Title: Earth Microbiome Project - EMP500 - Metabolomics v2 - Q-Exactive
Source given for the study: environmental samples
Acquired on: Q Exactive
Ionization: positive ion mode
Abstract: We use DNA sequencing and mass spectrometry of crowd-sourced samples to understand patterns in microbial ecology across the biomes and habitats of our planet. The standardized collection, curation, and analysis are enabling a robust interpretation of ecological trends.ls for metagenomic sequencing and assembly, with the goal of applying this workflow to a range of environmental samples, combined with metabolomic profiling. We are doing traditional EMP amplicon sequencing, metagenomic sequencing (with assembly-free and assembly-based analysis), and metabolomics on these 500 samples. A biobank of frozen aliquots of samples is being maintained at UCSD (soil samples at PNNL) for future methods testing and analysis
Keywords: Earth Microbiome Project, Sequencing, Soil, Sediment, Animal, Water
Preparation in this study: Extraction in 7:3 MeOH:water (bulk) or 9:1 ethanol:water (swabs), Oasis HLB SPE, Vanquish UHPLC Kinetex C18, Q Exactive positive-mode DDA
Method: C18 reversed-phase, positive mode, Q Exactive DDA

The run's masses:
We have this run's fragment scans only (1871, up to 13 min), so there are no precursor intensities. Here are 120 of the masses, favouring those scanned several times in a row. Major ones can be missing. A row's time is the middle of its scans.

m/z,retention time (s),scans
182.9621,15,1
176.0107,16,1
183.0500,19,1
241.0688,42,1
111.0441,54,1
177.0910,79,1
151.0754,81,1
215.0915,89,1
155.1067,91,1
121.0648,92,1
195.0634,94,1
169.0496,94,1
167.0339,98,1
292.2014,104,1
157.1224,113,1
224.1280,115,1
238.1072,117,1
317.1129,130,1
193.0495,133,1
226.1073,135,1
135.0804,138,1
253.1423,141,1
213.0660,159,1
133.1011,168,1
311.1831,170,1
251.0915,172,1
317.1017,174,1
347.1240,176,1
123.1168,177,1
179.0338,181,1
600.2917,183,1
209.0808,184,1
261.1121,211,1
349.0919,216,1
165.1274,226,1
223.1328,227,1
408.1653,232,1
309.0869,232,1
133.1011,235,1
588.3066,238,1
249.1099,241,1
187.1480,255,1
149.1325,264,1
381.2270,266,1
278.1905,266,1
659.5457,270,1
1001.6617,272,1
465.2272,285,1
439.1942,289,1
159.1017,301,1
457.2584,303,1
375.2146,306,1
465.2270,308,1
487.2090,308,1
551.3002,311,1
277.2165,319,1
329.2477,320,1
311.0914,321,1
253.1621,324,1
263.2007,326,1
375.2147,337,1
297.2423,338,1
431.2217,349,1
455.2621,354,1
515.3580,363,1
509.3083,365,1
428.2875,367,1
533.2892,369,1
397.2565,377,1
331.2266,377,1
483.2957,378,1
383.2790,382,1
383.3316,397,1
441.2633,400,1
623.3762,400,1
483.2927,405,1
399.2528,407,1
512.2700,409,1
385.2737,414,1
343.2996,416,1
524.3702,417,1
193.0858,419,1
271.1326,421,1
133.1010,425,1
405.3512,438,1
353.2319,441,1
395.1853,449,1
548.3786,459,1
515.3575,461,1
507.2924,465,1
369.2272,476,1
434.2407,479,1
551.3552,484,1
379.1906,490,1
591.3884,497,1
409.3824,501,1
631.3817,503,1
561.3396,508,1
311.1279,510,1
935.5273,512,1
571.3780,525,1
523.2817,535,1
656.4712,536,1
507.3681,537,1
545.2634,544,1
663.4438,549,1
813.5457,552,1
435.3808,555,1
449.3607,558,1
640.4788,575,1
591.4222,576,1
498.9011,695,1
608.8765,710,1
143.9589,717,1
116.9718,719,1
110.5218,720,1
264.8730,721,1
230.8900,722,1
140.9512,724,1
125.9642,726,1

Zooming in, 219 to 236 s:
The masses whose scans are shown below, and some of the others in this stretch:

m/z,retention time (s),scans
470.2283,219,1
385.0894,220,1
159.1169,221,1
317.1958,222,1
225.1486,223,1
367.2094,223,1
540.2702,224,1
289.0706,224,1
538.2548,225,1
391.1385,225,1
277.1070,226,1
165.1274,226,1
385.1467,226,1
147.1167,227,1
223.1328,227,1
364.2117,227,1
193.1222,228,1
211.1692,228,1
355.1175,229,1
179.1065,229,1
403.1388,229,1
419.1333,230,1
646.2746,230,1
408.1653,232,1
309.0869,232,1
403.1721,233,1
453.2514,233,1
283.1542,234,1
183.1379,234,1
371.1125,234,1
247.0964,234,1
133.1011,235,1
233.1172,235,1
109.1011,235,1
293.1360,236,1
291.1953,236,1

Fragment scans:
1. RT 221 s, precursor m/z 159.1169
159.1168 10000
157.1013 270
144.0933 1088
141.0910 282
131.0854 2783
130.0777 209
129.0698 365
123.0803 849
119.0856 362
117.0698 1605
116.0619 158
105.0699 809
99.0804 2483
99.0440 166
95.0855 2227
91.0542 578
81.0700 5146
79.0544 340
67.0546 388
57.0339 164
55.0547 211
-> Ion formula C12H15+; adduct and structure open.
Assigned peaks:
  55.0547 C4H7+
  67.0546 C5H7+ (C7H8 lost)
  79.0544 C6H7+ (C6H8 lost)
  81.0700 C6H9+ (C6H6 lost)
  91.0542 C7H7+ (C5H8 lost)
  95.0855 C7H11+ (C5H4 lost)
  105.0699 C8H9+ (C4H6 lost)
  117.0698 C9H9+ (C3H6 lost)
  119.0856 C9H11+ (C3H4 lost)
  129.0698 C10H9+ (C2H6 lost)
  131.0854 C10H11+ (C2H4 lost)
  144.0933 C11H12+•
  159.1168 C12H15+ precursor

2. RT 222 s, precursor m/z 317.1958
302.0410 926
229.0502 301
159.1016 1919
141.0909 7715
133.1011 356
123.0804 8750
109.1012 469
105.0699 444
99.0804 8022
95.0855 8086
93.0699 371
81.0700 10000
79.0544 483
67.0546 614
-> Ion formula C16H29O6+; adduct and structure open.
Assigned peaks:
  67.0546 C5H7+
  79.0544 C6H7+
  81.0700 C6H9+
  95.0855 C7H11+
  99.0804 C6H11O+
  105.0699 C8H9+
  109.1012 C8H13+
  123.0804 C8H11O+
  141.0909 C8H13O2+
  159.1016 C8H15O3+

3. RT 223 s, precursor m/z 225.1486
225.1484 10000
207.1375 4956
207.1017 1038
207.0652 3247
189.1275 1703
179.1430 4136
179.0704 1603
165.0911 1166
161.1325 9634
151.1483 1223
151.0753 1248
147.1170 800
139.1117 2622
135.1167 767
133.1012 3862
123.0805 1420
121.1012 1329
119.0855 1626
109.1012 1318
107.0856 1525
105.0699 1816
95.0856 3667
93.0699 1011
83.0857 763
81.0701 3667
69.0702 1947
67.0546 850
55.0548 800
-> Ion C13H21O3+, likely [M+H]+ of C13H20O3; structure open.
Assigned peaks:
  55.0548 C4H7+
  67.0546 C5H7+
  69.0702 C5H9+
  81.0701 C6H9+
  83.0857 C6H11+
  93.0699 C7H9+
  95.0856 C7H11+
  105.0699 C8H9+
  107.0856 C8H11+
  109.1012 C8H13+
  119.0855 C9H11+
  123.0805 C8H11O+
  133.1012 C10H13+ (C3H8O3 lost)
  135.1167 C10H15+ (C3H6O3 lost)
  139.1117 C9H15O+ (C4H6O2 lost)
  147.1170 C11H15+ (C2H6O3 lost)
  151.0753 C9H11O2+ (C4H10O lost)
  151.1483 C11H19+ (C2H2O3 lost)
  161.1325 C12H17+ (CH2O2 + H2O lost)
  165.0911 C10H13O2+ (C3H8O lost)
  179.1430 C12H19O+ (CH2O2 lost)
  189.1275 C13H17O+ (2 H2O lost)
  207.1375 C13H19O2+ (H2O lost)
  225.1484 C13H21O3+ precursor

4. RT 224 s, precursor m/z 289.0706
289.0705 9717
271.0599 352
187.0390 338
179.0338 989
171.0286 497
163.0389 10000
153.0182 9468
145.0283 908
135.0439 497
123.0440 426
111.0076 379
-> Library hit: Eriodictyol; C15H12O6; [M+H]+; Oc1cc(O)c2c(c1)OC(c1ccc(O)c(O)c1)CC2=O. The isomer O=C1c2cc(O)cc(O)c2OCC1c1ccc(O)c(O)c1 fits about as well.
Assigned peaks:
  111.0076 C5H3O3+
  123.0440 C7H7O2+
  135.0439 C8H7O2+
  145.0283 C9H5O2+
  153.0182 C7H5O4+
  163.0389 C9H7O3+
  171.0286 C7H7O5+
  179.0338 C9H7O4+
  187.0390 C11H7O3+
  271.0599 C15H11O5+ (H2O lost)
  289.0705 C15H13O6+ precursor

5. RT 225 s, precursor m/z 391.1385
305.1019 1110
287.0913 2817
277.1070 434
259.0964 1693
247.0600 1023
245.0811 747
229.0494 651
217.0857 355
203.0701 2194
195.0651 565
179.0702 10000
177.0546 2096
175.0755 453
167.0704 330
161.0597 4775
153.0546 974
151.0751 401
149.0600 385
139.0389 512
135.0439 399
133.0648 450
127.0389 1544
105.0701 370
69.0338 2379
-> Ion C20H23O8+, likely [M+H]+ of C20H22O8; structure open.
Assigned peaks:
  69.0338 C4H5O+
  127.0389 C6H7O3+
  133.0648 C9H9O+
  139.0389 C7H7O3+
  151.0751 C9H11O2+
  153.0546 C8H9O3+
  161.0597 C10H9O2+
  175.0755 C11H11O2+
  177.0546 C10H9O3+
  179.0702 C10H11O3+
  195.0651 C10H11O4+
  203.0701 C12H11O3+
  229.0494 C13H9O4+
  245.0811 C14H13O4+
  247.0600 C13H11O5+
  259.0964 C15H15O4+
  277.1070 C15H17O5+
  287.0913 C16H15O5+
  305.1019 C16H17O6+ (C4H6O2 lost)

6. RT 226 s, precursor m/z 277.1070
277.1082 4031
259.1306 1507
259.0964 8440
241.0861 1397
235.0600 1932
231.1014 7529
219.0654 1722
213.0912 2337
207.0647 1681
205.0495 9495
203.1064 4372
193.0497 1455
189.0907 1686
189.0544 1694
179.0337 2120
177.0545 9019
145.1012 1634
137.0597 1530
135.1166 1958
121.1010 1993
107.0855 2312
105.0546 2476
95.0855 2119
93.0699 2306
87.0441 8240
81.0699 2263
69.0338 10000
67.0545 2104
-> Ion formula C15H17O5+; adduct and structure open.
Assigned peaks:
  67.0545 C5H7+
  69.0338 C4H5O+
  81.0699 C6H9+
  87.0441 C4H7O2+
  93.0699 C7H9+
  95.0855 C7H11+
  105.0546 C4H9O3+
  107.0855 C8H11+
  137.0597 C8H9O2+
  145.1012 C11H13+
  177.0545 C10H9O3+
  179.0337 C9H7O4+ (C6H10O lost)
  189.0544 C11H9O3+ (C4H8O2 lost)
  189.0907 C12H13O2+ (C3H4O3 lost)
  193.0497 C10H9O4+ (C5H8O lost)
  203.1064 C13H15O2+ (C2H2O3 lost)
  205.0495 C11H9O4+ (C4H8O lost)
  207.0647 C11H11O4+ (C4H6O lost)
  213.0912 C14H13O2+ (CH2O2 + H2O lost)
  219.0654 C12H11O4+ (C3H6O lost)
  231.1014 C14H15O3+ (CH2O2 lost)
  235.0600 C12H11O5+ (C3H6 lost)
  241.0861 C15H13O3+ (2 H2O lost)
  259.0964 C15H15O4+ (H2O lost)
  277.1082 C15H17O5+ precursor

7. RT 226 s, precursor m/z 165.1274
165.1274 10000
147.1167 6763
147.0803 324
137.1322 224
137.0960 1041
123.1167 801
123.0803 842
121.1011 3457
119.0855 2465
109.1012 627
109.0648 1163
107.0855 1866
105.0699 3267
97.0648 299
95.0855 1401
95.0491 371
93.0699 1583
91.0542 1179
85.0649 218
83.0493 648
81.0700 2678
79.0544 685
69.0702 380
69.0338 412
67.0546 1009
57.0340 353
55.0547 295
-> Ion formula C11H17O+; adduct and structure open.
Assigned peaks:
  55.0547 C4H7+
  57.0340 C3H5O+
  67.0546 C5H7+ (C6H10O lost)
  69.0338 C4H5O+ (C7H12 lost)
  69.0702 C5H9+ (C6H8O lost)
  79.0544 C6H7+ (C5H10O lost)
  81.0700 C6H9+ (C5H8O lost)
  83.0493 C5H7O+ (C6H10 lost)
  91.0542 C7H7+ (C4H10O lost)
  93.0699 C7H9+ (C4H8O lost)
  95.0491 C6H7O+ (C5H10 lost)
  95.0855 C7H11+ (C4H6O lost)
  97.0648 C6H9O+ (C5H8 lost)
  105.0699 C8H9+ (C3H8O lost)
  107.0855 C8H11+ (C3H6O lost)
  109.0648 C7H9O+ (C4H8 lost)
  109.1012 C8H13+ (C3H4O lost)
  119.0855 C9H11+ (C2H6O lost)
  123.0803 C8H11O+ (C3H6 lost)
  123.1167 C9H15+ (C2H2O lost)
  137.0960 C9H13O+ (C2H4 lost)
  147.1167 C11H15+ (H2O lost)
  165.1274 C11H17O+ precursor

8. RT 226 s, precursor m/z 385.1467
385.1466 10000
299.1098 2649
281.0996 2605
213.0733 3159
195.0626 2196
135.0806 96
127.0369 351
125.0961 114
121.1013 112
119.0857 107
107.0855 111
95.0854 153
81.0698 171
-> Likely CC(O)CC(=O)OC(C)CC(=O)OC(C)CC(=O)OC(C)CC(=O)O (C16H26O9, [M+Na]+).
Candidates for C16H26O9 [M+Na]+, with the chance of each:
  CC(O)CC(=O)OC(C)CC(=O)OC(C)CC(=O)OC(C)CC(=O)O 0.78
  other 0.22
Assigned peaks:
  81.0698 C6H9+
  95.0854 C7H11+
  127.0369 C4H8NaO3+
  195.0626 C8H12NaO4+
  213.0733 C8H14NaO5+
  281.0996 C12H18NaO6+
  299.1098 C12H20NaO7+ (C4H6O2 lost)
  385.1466 C16H26NaO9+ precursor

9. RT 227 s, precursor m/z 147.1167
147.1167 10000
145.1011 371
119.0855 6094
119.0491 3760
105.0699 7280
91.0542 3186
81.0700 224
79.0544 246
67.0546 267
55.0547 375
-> Ion formula C11H15+; adduct and structure open.
Assigned peaks:
  55.0547 C4H7+ (C7H8 lost)
  91.0542 C7H7+ (C4H8 lost)
  105.0699 C8H9+ (C3H6 lost)
  119.0855 C9H11+ (C2H4 lost)
  147.1167 C11H15+ precursor

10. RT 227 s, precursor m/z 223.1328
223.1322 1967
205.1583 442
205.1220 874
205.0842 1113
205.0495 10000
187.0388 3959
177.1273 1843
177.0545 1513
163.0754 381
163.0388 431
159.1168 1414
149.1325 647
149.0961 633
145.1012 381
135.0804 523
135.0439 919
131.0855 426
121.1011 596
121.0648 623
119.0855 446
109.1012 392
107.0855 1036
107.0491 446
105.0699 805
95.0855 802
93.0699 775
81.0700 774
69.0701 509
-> Ion formula C13H19O3+; adduct and structure open.

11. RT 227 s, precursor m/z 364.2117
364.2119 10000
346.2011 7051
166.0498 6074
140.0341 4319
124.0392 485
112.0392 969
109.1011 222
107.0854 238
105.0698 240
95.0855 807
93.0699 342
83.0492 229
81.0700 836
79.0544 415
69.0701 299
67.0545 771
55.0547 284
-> Ion formula C20H30NO5+; adduct and structure open.
Assigned peaks:
  55.0547 C4H7+
  67.0545 C5H7+
  69.0701 C5H9+
  79.0544 C6H7+
  81.0700 C6H9+
  93.0699 C7H9+
  95.0855 C7H11+
  112.0392 C5H6NO2+
  124.0392 C6H6NO2+
  140.0341 C6H6NO3+
  166.0498 C8H8NO3+
  346.2011 C20H28NO4+ (H2O lost)
  364.2119 C20H30NO5+ precursor

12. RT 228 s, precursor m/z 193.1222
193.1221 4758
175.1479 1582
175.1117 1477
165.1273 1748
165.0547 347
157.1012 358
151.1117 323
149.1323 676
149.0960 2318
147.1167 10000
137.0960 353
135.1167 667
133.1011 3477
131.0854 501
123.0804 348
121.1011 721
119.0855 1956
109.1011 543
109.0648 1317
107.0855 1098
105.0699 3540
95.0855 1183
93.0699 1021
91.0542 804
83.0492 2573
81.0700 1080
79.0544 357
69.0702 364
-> Ion formula C12H17O2+; adduct and structure open.
Assigned peaks:
  81.0700 C6H9+
  83.0492 C5H7O+
  91.0542 C7H7+
  93.0699 C7H9+
  95.0855 C7H11+ (C5H6O2 lost)
  105.0699 C8H9+ (C4H8O2 lost)
  107.0855 C8H11+ (C4H6O2 lost)
  109.0648 C7H9O+ (C5H8O lost)
  109.1011 C8H13+ (C4H4O2 lost)
  119.0855 C9H11+ (C3H6O2 lost)
  131.0854 C10H11+ (C2H6O2 lost)
  133.1011 C10H13+ (C2H4O2 lost)
  135.1167 C10H15+ (C2H2O2 lost)
  147.1167 C11H15+ (CH2O2 lost)
  149.0960 C10H13O+ (C2H4O lost)
  149.1323 C11H17+ (CO2 lost)
  165.1273 C11H17O+ (CO lost)
  175.1117 C12H15O+ (H2O lost)
  193.1221 C12H17O2+ precursor

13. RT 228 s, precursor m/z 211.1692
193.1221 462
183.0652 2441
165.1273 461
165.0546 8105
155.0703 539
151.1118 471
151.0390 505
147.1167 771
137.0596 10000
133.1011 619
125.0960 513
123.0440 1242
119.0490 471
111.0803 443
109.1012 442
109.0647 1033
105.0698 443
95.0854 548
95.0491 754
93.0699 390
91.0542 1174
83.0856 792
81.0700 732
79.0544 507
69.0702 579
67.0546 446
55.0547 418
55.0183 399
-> Ion formula probably C13H23O2+. Much of the strong signal is not assigned to this ion.

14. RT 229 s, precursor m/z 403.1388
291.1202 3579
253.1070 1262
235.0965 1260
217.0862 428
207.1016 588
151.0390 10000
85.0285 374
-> Ion C21H23O8+, likely [M+H]+ of C21H22O8; structure open.
Assigned peaks:
  151.0390 C8H7O3+
  207.1016 C12H15O3+
  217.0862 C13H13O3+
  235.0965 C13H15O4+
  253.1070 C13H17O5+

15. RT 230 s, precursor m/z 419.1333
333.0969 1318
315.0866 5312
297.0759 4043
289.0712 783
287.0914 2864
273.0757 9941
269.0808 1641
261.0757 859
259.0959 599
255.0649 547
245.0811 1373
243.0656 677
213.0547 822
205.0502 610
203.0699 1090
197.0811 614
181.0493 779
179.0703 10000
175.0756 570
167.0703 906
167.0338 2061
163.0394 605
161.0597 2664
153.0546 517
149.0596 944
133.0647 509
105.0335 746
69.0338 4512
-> Ion C21H23O9+, likely [M+H]+ of C21H22O9; structure open.
Assigned peaks:
  69.0338 C4H5O+
  105.0335 C7H5O+
  133.0647 C9H9O+
  149.0596 C9H9O2+
  153.0546 C8H9O3+
  161.0597 C10H9O2+
  163.0394 C9H7O3+
  167.0338 C8H7O4+
  167.0703 C9H11O3+
  175.0756 C11H11O2+
  179.0703 C10H11O3+
  181.0493 C9H9O4+
  197.0811 C10H13O4+
  203.0699 C12H11O3+
  205.0502 C11H9O4+
  213.0547 C13H9O3+
  243.0656 C14H11O4+
  245.0811 C14H13O4+
  255.0649 C15H11O4+
  259.0959 C15H15O4+
  261.0757 C14H13O5+
  269.0808 C16H13O4+
  273.0757 C15H13O5+
  287.0914 C16H15O5+
  289.0712 C15H13O6+
  297.0759 C17H13O5+
  315.0866 C17H15O6+
  333.0969 C17H17O7+ (C4H6O2 lost)

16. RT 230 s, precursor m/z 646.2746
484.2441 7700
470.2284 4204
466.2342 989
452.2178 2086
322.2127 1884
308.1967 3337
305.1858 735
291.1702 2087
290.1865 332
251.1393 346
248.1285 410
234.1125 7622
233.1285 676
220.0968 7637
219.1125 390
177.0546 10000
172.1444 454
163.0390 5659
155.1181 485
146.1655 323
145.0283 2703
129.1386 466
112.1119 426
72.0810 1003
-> Ion C35H40N3O9+, likely [M+H]+ of C35H39N3O9; structure open.
Candidates for C35H39N3O9 [M+H]+, with the chance of each:
  COc1cc(C=CC(=O)NCCCN(CCCCNC(=O)C=Cc2ccc(O)c(O)c2)C(=O)C=Cc2ccc(O)c(O)c2)ccc1O 0.27
  COc1cc(C=CC(=O)NCCCCN(CCCNC(=O)C=Cc2ccc(O)c(O)c2)C(=O)C=Cc2ccc(O)c(O)c2)ccc1O (in silico) 0.09
  other 0.64
Assigned peaks:
  72.0810 C4H10N+
  112.1119 C7H14N+
  129.1386 C7H17N2+
  145.0283 C9H5O2+
  155.1181 C8H15N2O+
  163.0390 C9H7O3+
  172.1444 C8H18N3O+
  177.0546 C10H9O3+
  220.0968 C12H14NO3+
  233.1285 C13H17N2O2+
  234.1125 C13H16NO3+
  248.1285 C14H18NO3+
  291.1702 C16H23N2O3+
  305.1858 C17H25N2O3+
  308.1967 C16H26N3O3+
  322.2127 C17H28N3O3+
  452.2178 C25H30N3O5+
  466.2342 C26H32N3O5+
  470.2284 C25H32N3O6+
  484.2441 C26H34N3O6+

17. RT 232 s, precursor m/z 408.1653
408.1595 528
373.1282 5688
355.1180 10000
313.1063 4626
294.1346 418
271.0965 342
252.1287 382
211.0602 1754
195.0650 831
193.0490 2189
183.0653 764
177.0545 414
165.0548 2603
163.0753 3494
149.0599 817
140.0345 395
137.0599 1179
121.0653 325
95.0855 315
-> Ion C20H26NO8+, likely [M+NH4]+ of C20H22O8; structure open.
Assigned peaks:
  137.0599 C8H9O2+
  149.0599 C9H9O2+
  163.0753 C10H11O2+
  165.0548 C9H9O3+
  177.0545 C10H9O3+
  183.0653 C9H11O4+
  193.0490 C10H9O4+
  195.0650 C10H11O4+
  211.0602 C10H11O5+
  313.1063 C18H17O5+
  355.1180 C20H19O6+ (2 H2O + NH3 lost)
  373.1282 C20H21O7+ (H2O + NH3 lost)

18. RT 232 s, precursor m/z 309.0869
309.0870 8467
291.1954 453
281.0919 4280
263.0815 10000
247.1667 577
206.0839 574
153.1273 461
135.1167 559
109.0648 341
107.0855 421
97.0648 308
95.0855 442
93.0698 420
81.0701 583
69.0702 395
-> Likely Flazin, O=C(O)c1cc2c([nH]c3ccccc32)c(-c2ccc(CO)o2)n1 (C17H12N2O4, [M+H]+).
Candidates for C17H12N2O4 [M+H]+, with the chance of each:
  Flazin, O=C(O)c1cc2c([nH]c3ccccc32)c(-c2ccc(CO)o2)n1 0.73
  other 0.27
Assigned peaks:
  263.0815 C16H11N2O2+ (CH2O2 lost)
  281.0919 C16H13N2O3+ (CO lost)
  309.0870 C17H13N2O4+ precursor

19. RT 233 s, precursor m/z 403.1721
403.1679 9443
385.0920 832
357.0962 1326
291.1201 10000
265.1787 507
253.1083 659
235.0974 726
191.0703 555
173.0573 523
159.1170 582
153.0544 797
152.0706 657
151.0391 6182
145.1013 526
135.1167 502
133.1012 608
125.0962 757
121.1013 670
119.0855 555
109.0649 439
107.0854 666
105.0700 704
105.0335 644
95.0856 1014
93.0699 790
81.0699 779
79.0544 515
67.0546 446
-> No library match. Formula: undetermined. Fragments with one fitting formula: 159.1170 C12H15+, 153.0544 C8H9O3+, 152.0706 C8H10NO2+, 145.1013 C11H13+, 135.1167 C10H15+, 133.1012 C10H13+, 125.0962 C8H13O+, 119.0855 C9H11+, 107.0854 C8H11+, 105.0700 C8H9+, 95.0856 C7H11+, 93.0699 C7H9+, 81.0699 C6H9+, 79.0544 C6H7+.

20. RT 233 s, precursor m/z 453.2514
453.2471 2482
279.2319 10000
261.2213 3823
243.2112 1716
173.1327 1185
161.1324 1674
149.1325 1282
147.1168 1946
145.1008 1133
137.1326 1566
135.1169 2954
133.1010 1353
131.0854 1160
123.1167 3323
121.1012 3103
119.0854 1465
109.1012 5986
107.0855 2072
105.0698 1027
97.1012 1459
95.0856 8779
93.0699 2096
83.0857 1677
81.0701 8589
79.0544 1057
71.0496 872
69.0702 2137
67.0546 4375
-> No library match. Formula candidates: C21H41O8S+ 0.16. Fragments with one fitting formula: 173.1327 C13H17+, 161.1324 C12H17+, 149.1325 C11H17+, 147.1168 C11H15+, 145.1008 C11H13+, 137.1326 C10H17+, 135.1169 C10H15+, 133.1010 C10H13+, 131.0854 C10H11+, 123.1167 C9H15+, 119.0854 C9H11+, 109.1012 C8H13+, 107.0855 C8H11+, 105.0698 C8H9+, 97.1012 C7H13+, 95.0856 C7H11+, 93.0699 C7H9+, 83.0857 C6H11+, 81.0701 C6H9+, 79.0544 C6H7+, 71.0496 C4H7O+, 69.0702 C5H9+, 67.0546 C5H7+.

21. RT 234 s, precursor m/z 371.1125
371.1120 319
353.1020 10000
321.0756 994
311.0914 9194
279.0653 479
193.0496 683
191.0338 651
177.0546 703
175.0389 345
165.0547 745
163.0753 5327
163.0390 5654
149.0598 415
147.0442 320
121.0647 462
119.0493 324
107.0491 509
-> Ion C20H19O7+, likely [M+H]+ of C20H18O7; structure open.
Assigned peaks:
  107.0491 C7H7O+
  121.0647 C8H9O+
  149.0598 C9H9O2+
  163.0390 C9H7O3+
  163.0753 C10H11O2+
  165.0547 C9H9O3+
  177.0546 C10H9O3+
  191.0338 C10H7O4+
  193.0496 C10H9O4+
  279.0653 C17H11O4+ (C3H8O3 lost)
  311.0914 C18H15O5+ (C2H4O2 lost)
  321.0756 C19H13O5+
  353.1020 C20H17O6+ (H2O lost)
  371.1120 C20H19O7+ precursor

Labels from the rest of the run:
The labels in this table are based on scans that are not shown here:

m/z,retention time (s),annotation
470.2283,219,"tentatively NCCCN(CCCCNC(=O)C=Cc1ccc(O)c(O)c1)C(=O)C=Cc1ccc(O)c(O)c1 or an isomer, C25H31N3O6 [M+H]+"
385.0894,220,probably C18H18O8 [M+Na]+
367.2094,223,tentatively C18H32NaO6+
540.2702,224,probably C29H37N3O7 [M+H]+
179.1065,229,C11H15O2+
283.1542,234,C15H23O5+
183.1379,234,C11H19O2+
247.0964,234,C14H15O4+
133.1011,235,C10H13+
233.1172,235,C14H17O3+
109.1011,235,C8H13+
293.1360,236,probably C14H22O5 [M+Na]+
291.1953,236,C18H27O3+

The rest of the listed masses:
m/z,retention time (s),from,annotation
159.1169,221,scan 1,C12H15+
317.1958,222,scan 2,C16H29O6+
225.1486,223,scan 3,probably C13H20O3 [M+H]+
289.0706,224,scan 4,"putatively Eriodictyol or an isomer, C15H12O6 [M+H]+"
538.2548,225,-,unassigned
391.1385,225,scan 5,probably C20H22O8 [M+H]+
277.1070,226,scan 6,C15H17O5+
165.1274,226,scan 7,C11H17O+
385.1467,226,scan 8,"likely CC(O)CC(=O)OC(C)CC(=O)OC(C)CC(=O)OC(C)CC(=O)O, C16H26O9 [M+Na]+"
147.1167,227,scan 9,C11H15+
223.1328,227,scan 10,probably C13H19O3+
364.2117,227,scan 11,C20H30NO5+
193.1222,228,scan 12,C12H17O2+
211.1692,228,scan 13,tentatively C13H23O2+ (the spectrum may be mixed)
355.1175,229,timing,probably [M+H-2H2O]+ of the molecule that gives 408.1653 (C20H22O8)
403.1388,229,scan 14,probably C21H22O8 [M+H]+
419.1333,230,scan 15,probably C21H22O9 [M+H]+
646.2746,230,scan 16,probably C35H39N3O9 [M+H]+
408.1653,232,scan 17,probably C20H22O8 [M+NH4]+
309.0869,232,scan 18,"likely Flazin, C17H12N2O4 [M+H]+"
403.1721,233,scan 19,unassigned
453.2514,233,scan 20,unassigned
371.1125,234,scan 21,probably C20H18O7 [M+H]+

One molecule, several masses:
- At 232 s, 2 masses probably come from one molecule, C20H22O8: 408.1653 [M+NH4]+ and 355.1175 [M+H-2H2O]+.